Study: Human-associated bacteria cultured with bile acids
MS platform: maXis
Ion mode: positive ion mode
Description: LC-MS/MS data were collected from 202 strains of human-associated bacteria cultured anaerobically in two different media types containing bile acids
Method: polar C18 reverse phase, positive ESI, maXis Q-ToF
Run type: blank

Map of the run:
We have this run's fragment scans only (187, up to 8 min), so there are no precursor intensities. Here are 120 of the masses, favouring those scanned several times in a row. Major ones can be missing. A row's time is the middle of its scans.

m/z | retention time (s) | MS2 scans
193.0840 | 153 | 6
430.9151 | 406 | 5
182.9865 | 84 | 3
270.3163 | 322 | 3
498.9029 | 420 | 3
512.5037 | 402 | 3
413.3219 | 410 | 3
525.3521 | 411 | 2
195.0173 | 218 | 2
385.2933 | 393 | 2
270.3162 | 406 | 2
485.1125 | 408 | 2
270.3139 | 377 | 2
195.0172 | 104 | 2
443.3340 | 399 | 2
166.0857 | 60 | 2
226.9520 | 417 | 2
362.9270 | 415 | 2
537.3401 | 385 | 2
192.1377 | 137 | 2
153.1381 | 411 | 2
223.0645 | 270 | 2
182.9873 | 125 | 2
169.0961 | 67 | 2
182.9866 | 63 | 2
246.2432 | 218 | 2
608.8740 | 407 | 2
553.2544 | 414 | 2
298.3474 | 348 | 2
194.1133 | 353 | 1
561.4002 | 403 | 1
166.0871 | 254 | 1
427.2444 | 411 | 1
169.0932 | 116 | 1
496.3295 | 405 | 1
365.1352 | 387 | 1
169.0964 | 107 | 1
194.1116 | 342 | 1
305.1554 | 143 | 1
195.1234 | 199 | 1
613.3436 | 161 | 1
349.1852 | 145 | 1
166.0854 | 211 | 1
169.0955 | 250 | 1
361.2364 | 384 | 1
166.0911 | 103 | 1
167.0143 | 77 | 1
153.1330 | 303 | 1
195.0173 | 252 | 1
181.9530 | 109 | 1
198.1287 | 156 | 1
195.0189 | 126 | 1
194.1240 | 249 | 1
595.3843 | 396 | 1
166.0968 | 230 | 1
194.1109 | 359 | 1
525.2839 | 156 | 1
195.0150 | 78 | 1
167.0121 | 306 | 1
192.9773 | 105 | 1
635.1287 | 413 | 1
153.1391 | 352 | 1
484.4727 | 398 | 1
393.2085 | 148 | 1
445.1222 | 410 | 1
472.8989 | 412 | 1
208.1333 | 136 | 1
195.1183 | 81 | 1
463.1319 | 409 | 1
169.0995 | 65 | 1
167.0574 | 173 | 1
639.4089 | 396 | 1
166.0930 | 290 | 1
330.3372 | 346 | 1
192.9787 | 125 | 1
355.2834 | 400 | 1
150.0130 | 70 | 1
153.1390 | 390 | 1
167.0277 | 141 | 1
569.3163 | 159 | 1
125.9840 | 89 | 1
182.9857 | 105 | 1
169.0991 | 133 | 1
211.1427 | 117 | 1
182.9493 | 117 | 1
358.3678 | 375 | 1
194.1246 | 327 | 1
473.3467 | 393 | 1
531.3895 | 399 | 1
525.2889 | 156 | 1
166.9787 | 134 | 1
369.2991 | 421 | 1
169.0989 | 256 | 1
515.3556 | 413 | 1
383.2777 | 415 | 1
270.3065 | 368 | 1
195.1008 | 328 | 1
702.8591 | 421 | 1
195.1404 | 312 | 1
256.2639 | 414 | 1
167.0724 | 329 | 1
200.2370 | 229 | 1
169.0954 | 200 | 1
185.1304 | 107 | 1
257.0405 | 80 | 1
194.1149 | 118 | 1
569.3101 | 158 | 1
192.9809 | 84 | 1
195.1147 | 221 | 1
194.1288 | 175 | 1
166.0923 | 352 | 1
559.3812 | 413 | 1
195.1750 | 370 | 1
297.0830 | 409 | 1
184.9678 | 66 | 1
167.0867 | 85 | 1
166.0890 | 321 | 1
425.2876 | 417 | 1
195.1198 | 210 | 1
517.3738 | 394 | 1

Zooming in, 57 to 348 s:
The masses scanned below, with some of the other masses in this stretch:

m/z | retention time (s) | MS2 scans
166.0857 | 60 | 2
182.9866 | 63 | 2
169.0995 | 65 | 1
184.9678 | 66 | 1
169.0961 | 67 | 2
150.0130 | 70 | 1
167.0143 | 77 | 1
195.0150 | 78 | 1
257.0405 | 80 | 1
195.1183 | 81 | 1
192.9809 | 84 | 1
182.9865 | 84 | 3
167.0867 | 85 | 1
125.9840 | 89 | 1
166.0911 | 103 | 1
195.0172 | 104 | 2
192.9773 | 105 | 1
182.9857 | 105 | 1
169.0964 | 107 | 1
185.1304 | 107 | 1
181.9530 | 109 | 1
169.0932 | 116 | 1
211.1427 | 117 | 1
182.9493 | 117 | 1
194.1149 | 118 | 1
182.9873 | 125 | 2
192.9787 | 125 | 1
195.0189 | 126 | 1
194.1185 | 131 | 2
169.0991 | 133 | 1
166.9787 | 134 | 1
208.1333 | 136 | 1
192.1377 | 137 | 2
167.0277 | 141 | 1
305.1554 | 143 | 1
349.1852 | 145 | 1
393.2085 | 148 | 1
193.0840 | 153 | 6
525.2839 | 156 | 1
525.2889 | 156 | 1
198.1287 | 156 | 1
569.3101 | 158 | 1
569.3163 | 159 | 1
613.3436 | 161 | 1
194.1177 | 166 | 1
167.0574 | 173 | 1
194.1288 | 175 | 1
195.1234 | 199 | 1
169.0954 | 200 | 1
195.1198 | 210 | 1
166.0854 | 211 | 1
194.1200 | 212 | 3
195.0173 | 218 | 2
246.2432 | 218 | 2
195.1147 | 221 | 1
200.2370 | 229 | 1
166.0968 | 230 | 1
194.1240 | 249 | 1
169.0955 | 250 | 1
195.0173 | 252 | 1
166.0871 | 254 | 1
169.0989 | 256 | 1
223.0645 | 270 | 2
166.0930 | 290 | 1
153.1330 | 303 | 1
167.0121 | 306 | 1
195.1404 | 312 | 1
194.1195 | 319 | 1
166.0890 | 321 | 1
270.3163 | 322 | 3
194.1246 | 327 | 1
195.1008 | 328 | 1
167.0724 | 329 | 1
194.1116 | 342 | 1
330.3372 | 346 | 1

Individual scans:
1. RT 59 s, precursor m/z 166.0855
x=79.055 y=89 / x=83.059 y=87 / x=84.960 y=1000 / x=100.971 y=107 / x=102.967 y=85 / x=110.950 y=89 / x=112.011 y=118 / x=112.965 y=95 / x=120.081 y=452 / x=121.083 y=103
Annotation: Ion formula probably C9H12NO2+. The call may need more than this one scan. Some main peaks are unassigned, so the spectrum may be mixed.

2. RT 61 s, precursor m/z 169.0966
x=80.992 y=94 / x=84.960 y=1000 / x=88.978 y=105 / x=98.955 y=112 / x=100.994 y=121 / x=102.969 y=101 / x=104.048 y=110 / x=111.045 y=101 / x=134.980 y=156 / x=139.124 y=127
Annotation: Ion formula probably C8H13N2O2+. A better scan would help confirm this. Some main peaks are unassigned, so the spectrum may be mixed.

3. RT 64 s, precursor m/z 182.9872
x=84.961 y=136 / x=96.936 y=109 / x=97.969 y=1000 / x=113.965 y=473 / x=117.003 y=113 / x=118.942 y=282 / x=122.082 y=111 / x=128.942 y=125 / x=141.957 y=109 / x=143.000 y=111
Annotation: Likely inorganic or metal-containing ion.

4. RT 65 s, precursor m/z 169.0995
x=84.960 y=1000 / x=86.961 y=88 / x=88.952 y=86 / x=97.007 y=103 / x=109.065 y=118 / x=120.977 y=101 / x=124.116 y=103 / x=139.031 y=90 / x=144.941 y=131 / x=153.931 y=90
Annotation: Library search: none. No formula scored well. Small ions: 109.065 C7H9O+.

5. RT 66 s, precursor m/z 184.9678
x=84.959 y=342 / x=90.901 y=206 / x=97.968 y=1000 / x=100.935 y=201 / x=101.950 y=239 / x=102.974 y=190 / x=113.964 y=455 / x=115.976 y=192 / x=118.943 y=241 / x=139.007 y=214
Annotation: Likely inorganic or metal-containing ion.

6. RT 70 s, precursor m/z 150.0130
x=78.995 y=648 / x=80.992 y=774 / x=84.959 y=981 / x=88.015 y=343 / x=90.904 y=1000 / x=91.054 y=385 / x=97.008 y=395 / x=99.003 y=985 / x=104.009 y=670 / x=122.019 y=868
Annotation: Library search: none. No formula scored well. Precursor loses CO to 122.019.

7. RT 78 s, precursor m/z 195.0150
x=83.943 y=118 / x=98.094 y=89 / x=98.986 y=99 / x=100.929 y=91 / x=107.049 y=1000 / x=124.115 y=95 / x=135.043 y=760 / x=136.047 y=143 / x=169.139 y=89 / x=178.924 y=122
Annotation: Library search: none. No formula scored well.

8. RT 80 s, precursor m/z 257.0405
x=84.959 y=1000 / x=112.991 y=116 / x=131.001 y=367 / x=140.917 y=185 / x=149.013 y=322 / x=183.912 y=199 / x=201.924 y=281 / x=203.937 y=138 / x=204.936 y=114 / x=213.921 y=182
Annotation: Likely inorganic or metal-containing ion.

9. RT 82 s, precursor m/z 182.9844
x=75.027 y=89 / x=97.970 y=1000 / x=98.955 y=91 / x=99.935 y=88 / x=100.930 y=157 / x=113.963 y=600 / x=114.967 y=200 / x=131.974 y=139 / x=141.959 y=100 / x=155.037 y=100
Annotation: Likely inorganic or metal-containing ion.

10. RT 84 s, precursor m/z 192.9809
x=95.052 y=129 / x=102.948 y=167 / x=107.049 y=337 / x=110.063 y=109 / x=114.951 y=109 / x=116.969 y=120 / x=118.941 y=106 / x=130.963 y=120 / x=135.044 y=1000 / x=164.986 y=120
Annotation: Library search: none. No formula scored well. Precursor loses CO to 164.986.

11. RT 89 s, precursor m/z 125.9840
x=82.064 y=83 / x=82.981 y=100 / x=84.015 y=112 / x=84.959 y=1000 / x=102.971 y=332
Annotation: Likely inorganic or metal-containing ion.

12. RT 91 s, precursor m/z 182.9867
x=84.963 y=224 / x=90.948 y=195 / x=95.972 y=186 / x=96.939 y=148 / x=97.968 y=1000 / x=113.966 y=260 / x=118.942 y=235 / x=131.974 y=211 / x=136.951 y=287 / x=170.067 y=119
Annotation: Likely inorganic or metal-containing ion.

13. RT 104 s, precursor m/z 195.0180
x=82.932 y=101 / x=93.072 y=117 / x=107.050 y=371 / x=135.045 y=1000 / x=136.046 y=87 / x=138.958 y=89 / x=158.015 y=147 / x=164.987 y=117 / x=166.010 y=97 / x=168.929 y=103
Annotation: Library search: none. No formula scored well.

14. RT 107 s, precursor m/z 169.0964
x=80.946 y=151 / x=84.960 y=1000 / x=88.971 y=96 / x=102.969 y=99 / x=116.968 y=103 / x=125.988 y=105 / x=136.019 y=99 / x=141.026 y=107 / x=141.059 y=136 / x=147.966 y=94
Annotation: Ion formula probably C8H13N2O2+. Possibly formed in the source. Some main peaks are unassigned, so the spectrum may be mixed.

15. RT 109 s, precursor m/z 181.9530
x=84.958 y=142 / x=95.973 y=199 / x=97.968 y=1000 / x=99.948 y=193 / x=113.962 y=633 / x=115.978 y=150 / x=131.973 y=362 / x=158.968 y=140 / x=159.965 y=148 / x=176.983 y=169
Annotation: Likely inorganic or metal-containing ion.

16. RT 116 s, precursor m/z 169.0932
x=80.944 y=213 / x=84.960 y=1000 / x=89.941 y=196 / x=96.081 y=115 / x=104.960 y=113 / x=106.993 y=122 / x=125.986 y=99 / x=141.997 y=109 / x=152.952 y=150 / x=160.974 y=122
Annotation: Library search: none. No formula scored well. Small ions: 96.081 C6H10N+.

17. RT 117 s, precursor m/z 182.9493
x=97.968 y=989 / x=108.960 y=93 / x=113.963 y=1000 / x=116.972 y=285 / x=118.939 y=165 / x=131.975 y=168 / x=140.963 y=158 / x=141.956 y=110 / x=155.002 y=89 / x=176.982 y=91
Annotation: Likely inorganic or metal-containing ion.

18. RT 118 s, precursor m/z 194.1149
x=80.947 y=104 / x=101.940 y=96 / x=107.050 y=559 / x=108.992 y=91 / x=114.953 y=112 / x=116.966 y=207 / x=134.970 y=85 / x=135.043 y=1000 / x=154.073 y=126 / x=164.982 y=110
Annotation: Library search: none. No formula scored well.

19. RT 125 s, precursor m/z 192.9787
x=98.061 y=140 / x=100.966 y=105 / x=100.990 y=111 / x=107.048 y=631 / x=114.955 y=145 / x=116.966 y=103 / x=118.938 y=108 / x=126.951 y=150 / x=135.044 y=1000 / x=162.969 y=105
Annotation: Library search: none. No formula scored well. Precursor loses CH2O to 162.969.

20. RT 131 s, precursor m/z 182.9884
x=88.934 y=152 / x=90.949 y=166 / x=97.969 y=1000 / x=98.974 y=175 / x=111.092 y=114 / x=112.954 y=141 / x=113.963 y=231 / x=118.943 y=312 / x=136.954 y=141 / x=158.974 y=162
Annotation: Likely inorganic or metal-containing ion.

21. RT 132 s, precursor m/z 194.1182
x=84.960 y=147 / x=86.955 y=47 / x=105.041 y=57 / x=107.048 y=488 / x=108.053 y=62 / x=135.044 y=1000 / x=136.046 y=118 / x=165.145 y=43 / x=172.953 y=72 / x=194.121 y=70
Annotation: Ion formula probably C11H16NO2+. A better scan would help confirm this.
Peak assignments:
135.044 = C8H7O2+ (C3H9N lost)
107.048 = C7H7O+ (C4H9NO lost)

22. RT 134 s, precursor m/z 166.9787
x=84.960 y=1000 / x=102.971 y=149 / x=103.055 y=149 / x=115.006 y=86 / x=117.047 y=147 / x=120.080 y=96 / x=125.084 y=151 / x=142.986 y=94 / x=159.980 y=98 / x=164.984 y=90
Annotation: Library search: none. No formula scored well.

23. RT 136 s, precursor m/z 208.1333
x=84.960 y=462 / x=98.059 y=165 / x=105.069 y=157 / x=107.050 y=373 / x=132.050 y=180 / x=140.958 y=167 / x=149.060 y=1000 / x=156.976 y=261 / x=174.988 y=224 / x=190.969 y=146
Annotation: Composition C12H18NO2+; not identified further. Some main peaks are unassigned, so the spectrum may be mixed.

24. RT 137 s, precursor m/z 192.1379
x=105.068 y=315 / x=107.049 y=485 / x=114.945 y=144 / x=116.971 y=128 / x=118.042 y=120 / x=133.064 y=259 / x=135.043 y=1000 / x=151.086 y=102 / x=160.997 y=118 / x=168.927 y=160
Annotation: Composition C12H18NO+; not identified further. Some main peaks are unassigned, so the spectrum may be mixed.

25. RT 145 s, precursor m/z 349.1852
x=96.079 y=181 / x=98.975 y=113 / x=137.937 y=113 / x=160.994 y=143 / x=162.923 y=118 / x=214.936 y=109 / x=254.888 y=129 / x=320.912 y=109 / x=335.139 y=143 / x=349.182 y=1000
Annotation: Ion formula probably C18H23F2N4O+. A better scan would help confirm this. Some main peaks are unassigned, so the spectrum may be mixed.

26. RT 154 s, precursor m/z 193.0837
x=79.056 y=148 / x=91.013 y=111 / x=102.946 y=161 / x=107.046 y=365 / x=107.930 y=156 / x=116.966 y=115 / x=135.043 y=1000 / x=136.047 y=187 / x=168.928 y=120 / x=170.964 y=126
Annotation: Ion formula probably C9H14NaO3+. A better scan would help confirm this.

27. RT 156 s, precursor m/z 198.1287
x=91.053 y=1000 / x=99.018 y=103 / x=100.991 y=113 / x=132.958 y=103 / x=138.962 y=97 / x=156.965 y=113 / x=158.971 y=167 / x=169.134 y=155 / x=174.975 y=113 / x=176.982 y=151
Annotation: Composition C14H16N+; not identified further. A better scan would help confirm this.

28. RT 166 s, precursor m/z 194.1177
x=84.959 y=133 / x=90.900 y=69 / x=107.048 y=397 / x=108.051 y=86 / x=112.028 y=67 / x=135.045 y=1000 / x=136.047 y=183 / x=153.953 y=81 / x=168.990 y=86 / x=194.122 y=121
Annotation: Composition C11H16NO2+; not identified further. A better scan would help confirm this.
Structure candidates, most likely first:
(4-carboxyphenyl)methyl-trimethylazanium, C[N+](C)(C)Cc1ccc(C(=O)O)cc1 as [M]+: 0.13
2-phenyl-2-(trimethylazaniumyl)acetate, C[N+](C)(C)C(C(=O)[O-])c1ccccc1 as [M+H]+: 0.03
C[N+](C)(C)CC(=O)c1ccc(O)cc1 as [M]+ (in silico): 0.03
none of these: 0.81
Peak assignments:
135.045 = C8H7O2+ (C3H9N lost)
107.048 = C7H7O+ (C4H9NO lost)

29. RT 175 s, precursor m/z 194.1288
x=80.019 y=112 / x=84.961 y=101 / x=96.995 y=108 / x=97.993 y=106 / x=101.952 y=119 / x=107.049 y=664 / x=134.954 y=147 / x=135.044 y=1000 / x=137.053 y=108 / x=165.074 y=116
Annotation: Ion formula probably C10H16N3O+. The call may need more than this one scan. Some main peaks are unassigned, so the spectrum may be mixed.

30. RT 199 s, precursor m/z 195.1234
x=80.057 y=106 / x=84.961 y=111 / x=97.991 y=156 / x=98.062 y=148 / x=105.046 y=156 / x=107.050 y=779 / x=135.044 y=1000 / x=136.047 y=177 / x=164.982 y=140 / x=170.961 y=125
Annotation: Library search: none. No formula scored well.

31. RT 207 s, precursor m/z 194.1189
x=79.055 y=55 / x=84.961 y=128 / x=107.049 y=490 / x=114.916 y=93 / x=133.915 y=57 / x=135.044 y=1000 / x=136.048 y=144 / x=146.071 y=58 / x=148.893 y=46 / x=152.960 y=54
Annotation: Composition C11H16NO2+; not identified further. A better scan would help confirm this.
Peak assignments:
135.044 = C8H7O2+ (C3H9N lost)
107.049 = C7H7O+ (C4H9NO lost)

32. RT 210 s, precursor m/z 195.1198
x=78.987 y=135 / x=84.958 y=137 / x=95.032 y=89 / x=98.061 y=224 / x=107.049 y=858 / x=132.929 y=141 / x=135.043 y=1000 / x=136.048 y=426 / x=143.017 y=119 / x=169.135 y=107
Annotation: Ion formula probably C11H16NO2+. The selected precursor is its M+1 isotope peak.

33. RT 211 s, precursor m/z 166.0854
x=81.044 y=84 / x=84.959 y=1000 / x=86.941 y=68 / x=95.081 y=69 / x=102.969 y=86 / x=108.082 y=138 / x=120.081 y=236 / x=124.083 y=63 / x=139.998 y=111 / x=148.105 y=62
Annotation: Composition C9H12NO2+; not identified further. A better scan would help confirm this. Some main peaks are unassigned, so the spectrum may be mixed.

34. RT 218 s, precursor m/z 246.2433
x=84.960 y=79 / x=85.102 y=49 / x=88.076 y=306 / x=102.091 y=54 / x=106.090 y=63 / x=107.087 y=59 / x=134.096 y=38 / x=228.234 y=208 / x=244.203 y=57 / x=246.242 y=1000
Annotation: Composition C14H32NO2+; not identified further.

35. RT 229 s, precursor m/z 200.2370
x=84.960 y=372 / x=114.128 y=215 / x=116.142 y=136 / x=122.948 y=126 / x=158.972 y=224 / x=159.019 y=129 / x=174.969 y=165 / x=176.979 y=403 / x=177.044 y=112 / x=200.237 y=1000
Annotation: Ion formula probably C13H30N+. Some main peaks are unassigned, so the spectrum may be mixed.

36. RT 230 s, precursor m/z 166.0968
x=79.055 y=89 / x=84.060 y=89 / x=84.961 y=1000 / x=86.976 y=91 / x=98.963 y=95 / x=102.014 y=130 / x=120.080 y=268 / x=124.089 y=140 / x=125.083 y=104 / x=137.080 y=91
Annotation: C8H12N3O+; most likely C8H11N3O as [M+H]+. No structure assigned. Some main peaks are unassigned, so the spectrum may be mixed.

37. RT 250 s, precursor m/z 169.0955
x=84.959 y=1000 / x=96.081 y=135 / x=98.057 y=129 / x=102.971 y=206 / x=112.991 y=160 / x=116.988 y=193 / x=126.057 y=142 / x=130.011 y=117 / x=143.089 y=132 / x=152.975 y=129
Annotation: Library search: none. No formula scored well. Small ions: 96.081 C6H10N+.

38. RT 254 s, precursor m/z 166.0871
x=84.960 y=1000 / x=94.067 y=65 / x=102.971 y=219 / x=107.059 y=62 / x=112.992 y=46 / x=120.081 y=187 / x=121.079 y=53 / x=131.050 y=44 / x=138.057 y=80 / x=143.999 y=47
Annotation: Composition C9H12NO2+; not identified further. Some main peaks are unassigned, so the spectrum may be mixed.

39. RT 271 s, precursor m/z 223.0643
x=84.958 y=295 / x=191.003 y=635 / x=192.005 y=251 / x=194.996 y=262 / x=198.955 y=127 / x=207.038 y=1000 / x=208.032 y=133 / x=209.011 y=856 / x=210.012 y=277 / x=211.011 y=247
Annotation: Ion formula probably C9H19S3+. A better scan would help confirm this. Some main peaks are unassigned, so the spectrum may be mixed.

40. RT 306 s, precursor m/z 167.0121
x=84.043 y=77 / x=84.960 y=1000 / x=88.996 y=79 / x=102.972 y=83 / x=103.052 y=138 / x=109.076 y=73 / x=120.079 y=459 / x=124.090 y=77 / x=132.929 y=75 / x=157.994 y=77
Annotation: Likely inorganic or metal-containing ion.

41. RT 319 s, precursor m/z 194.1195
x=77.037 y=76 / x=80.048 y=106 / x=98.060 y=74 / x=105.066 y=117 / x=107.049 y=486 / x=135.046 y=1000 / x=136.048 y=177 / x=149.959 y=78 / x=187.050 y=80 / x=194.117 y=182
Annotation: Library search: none. No formula scored well. Precursor loses C3H9N to 135.046. Small ions: 107.049 C7H7O+, 98.060 C5H8NO+.

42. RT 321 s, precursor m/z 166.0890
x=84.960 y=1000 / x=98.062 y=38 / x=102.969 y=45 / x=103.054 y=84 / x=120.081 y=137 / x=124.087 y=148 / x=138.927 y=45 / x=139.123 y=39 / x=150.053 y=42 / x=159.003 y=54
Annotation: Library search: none. No formula scored well.

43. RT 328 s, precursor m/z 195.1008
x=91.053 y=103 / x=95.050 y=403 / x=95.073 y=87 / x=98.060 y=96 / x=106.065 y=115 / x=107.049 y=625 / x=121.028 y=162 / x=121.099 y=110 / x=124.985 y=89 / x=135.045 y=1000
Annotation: C11H15O3+; most likely C11H14O3 as [M+H]+. No structure assigned. A better scan would help confirm this.
Structure candidates for C11H14O3 [M+H]+, most likely first:
Ethyl 4-ethoxybenzoate, CCOC(=O)c1ccc(OCC)cc1: 0.16
1-(4-ethoxyphenyl)-2-methoxyethanone, CCOc1ccc(C(=O)COC)cc1: 0.03
none of these: 0.81
Peak assignments:
135.045 = C8H7O2+ (C3H8O lost)
121.028 = C7H5O2+ (C4H10O lost)
107.049 = C7H7O+ (C4H8O2 lost)

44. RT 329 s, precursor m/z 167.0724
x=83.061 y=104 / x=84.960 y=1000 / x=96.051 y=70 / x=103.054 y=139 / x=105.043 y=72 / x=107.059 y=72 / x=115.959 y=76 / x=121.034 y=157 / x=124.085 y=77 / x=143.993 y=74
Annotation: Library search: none. No formula scored well. Small ions: 103.054 C8H7+.

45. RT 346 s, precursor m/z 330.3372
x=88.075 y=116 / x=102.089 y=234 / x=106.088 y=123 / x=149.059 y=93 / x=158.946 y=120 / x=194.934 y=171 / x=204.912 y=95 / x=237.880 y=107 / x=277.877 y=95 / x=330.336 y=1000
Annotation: Ion formula probably C20H44NO2+.

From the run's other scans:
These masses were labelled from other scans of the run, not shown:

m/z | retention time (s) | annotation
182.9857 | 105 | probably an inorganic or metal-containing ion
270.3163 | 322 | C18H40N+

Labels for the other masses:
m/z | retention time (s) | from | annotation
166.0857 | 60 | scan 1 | tentatively C9H12NO2+ (the spectrum may be mixed)
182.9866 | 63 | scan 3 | probably an inorganic or metal-containing ion
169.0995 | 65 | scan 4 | unknown
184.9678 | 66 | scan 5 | probably an inorganic or metal-containing ion
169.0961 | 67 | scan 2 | tentatively C8H13N2O2+ (the spectrum may be mixed)
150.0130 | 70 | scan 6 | unknown
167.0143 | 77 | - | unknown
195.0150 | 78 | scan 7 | unknown
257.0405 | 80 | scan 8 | probably an inorganic or metal-containing ion
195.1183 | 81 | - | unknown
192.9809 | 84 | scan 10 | unknown
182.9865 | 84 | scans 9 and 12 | probably an inorganic or metal-containing ion
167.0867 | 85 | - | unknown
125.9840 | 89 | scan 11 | probably an inorganic or metal-containing ion
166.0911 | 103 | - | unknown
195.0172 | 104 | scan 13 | unknown
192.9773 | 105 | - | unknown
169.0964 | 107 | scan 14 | tentatively C8H13N2O2+ (the spectrum may be mixed)
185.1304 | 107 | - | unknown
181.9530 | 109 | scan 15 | probably an inorganic or metal-containing ion
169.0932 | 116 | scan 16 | unknown
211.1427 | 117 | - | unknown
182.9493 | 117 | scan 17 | probably an inorganic or metal-containing ion
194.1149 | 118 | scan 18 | unknown
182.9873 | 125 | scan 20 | probably an inorganic or metal-containing ion
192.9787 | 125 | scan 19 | unknown
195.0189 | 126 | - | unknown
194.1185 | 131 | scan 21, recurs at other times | tentatively C11H16NO2+ (perhaps background, or a peak's tail)
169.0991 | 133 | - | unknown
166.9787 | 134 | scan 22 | unknown
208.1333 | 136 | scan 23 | probably C12H18NO2+ (the spectrum may be mixed)
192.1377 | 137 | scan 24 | probably C12H18NO+ (the spectrum may be mixed)
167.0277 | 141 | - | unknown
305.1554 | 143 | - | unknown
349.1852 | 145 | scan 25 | tentatively C18H23F2N4O+ (the spectrum may be mixed)
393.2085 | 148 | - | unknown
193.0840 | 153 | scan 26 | tentatively C9H14NaO3+
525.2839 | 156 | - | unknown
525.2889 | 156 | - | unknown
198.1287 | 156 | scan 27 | probably C14H16N+
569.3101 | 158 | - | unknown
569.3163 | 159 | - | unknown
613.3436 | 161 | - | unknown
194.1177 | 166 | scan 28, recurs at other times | probably C11H16NO2+ (perhaps background, or a peak's tail)
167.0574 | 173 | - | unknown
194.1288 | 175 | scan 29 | tentatively C10H16N3O+ (the spectrum may be mixed)
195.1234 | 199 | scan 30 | unknown
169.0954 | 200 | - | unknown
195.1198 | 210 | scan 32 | perhaps an isotope peak of C11H16NO2+
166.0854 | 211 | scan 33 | probably C9H12NO2+ (the spectrum may be mixed)
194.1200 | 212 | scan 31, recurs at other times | probably C11H16NO2+ (perhaps background, or a peak's tail)
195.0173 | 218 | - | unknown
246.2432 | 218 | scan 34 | probably C14H32NO2+
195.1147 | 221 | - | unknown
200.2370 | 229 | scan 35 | tentatively C13H30N+ (the spectrum may be mixed)
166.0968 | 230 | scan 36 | probably C8H11N3O [M+H]+ (the spectrum may be mixed)
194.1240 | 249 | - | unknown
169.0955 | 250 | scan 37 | unknown
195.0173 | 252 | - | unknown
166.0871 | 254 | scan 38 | probably C9H12NO2+ (the spectrum may be mixed)
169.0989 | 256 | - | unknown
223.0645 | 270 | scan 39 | tentatively C9H19S3+ (the spectrum may be mixed)
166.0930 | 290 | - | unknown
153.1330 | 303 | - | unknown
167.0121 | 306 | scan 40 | probably an inorganic or metal-containing ion
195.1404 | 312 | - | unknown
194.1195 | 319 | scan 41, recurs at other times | unknown (perhaps background, or a peak's tail)
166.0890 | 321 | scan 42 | unknown
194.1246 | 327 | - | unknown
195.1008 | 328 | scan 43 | probably C11H14O3 [M+H]+
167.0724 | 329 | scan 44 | unknown
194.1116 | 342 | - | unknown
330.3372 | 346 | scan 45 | tentatively C20H44NO2+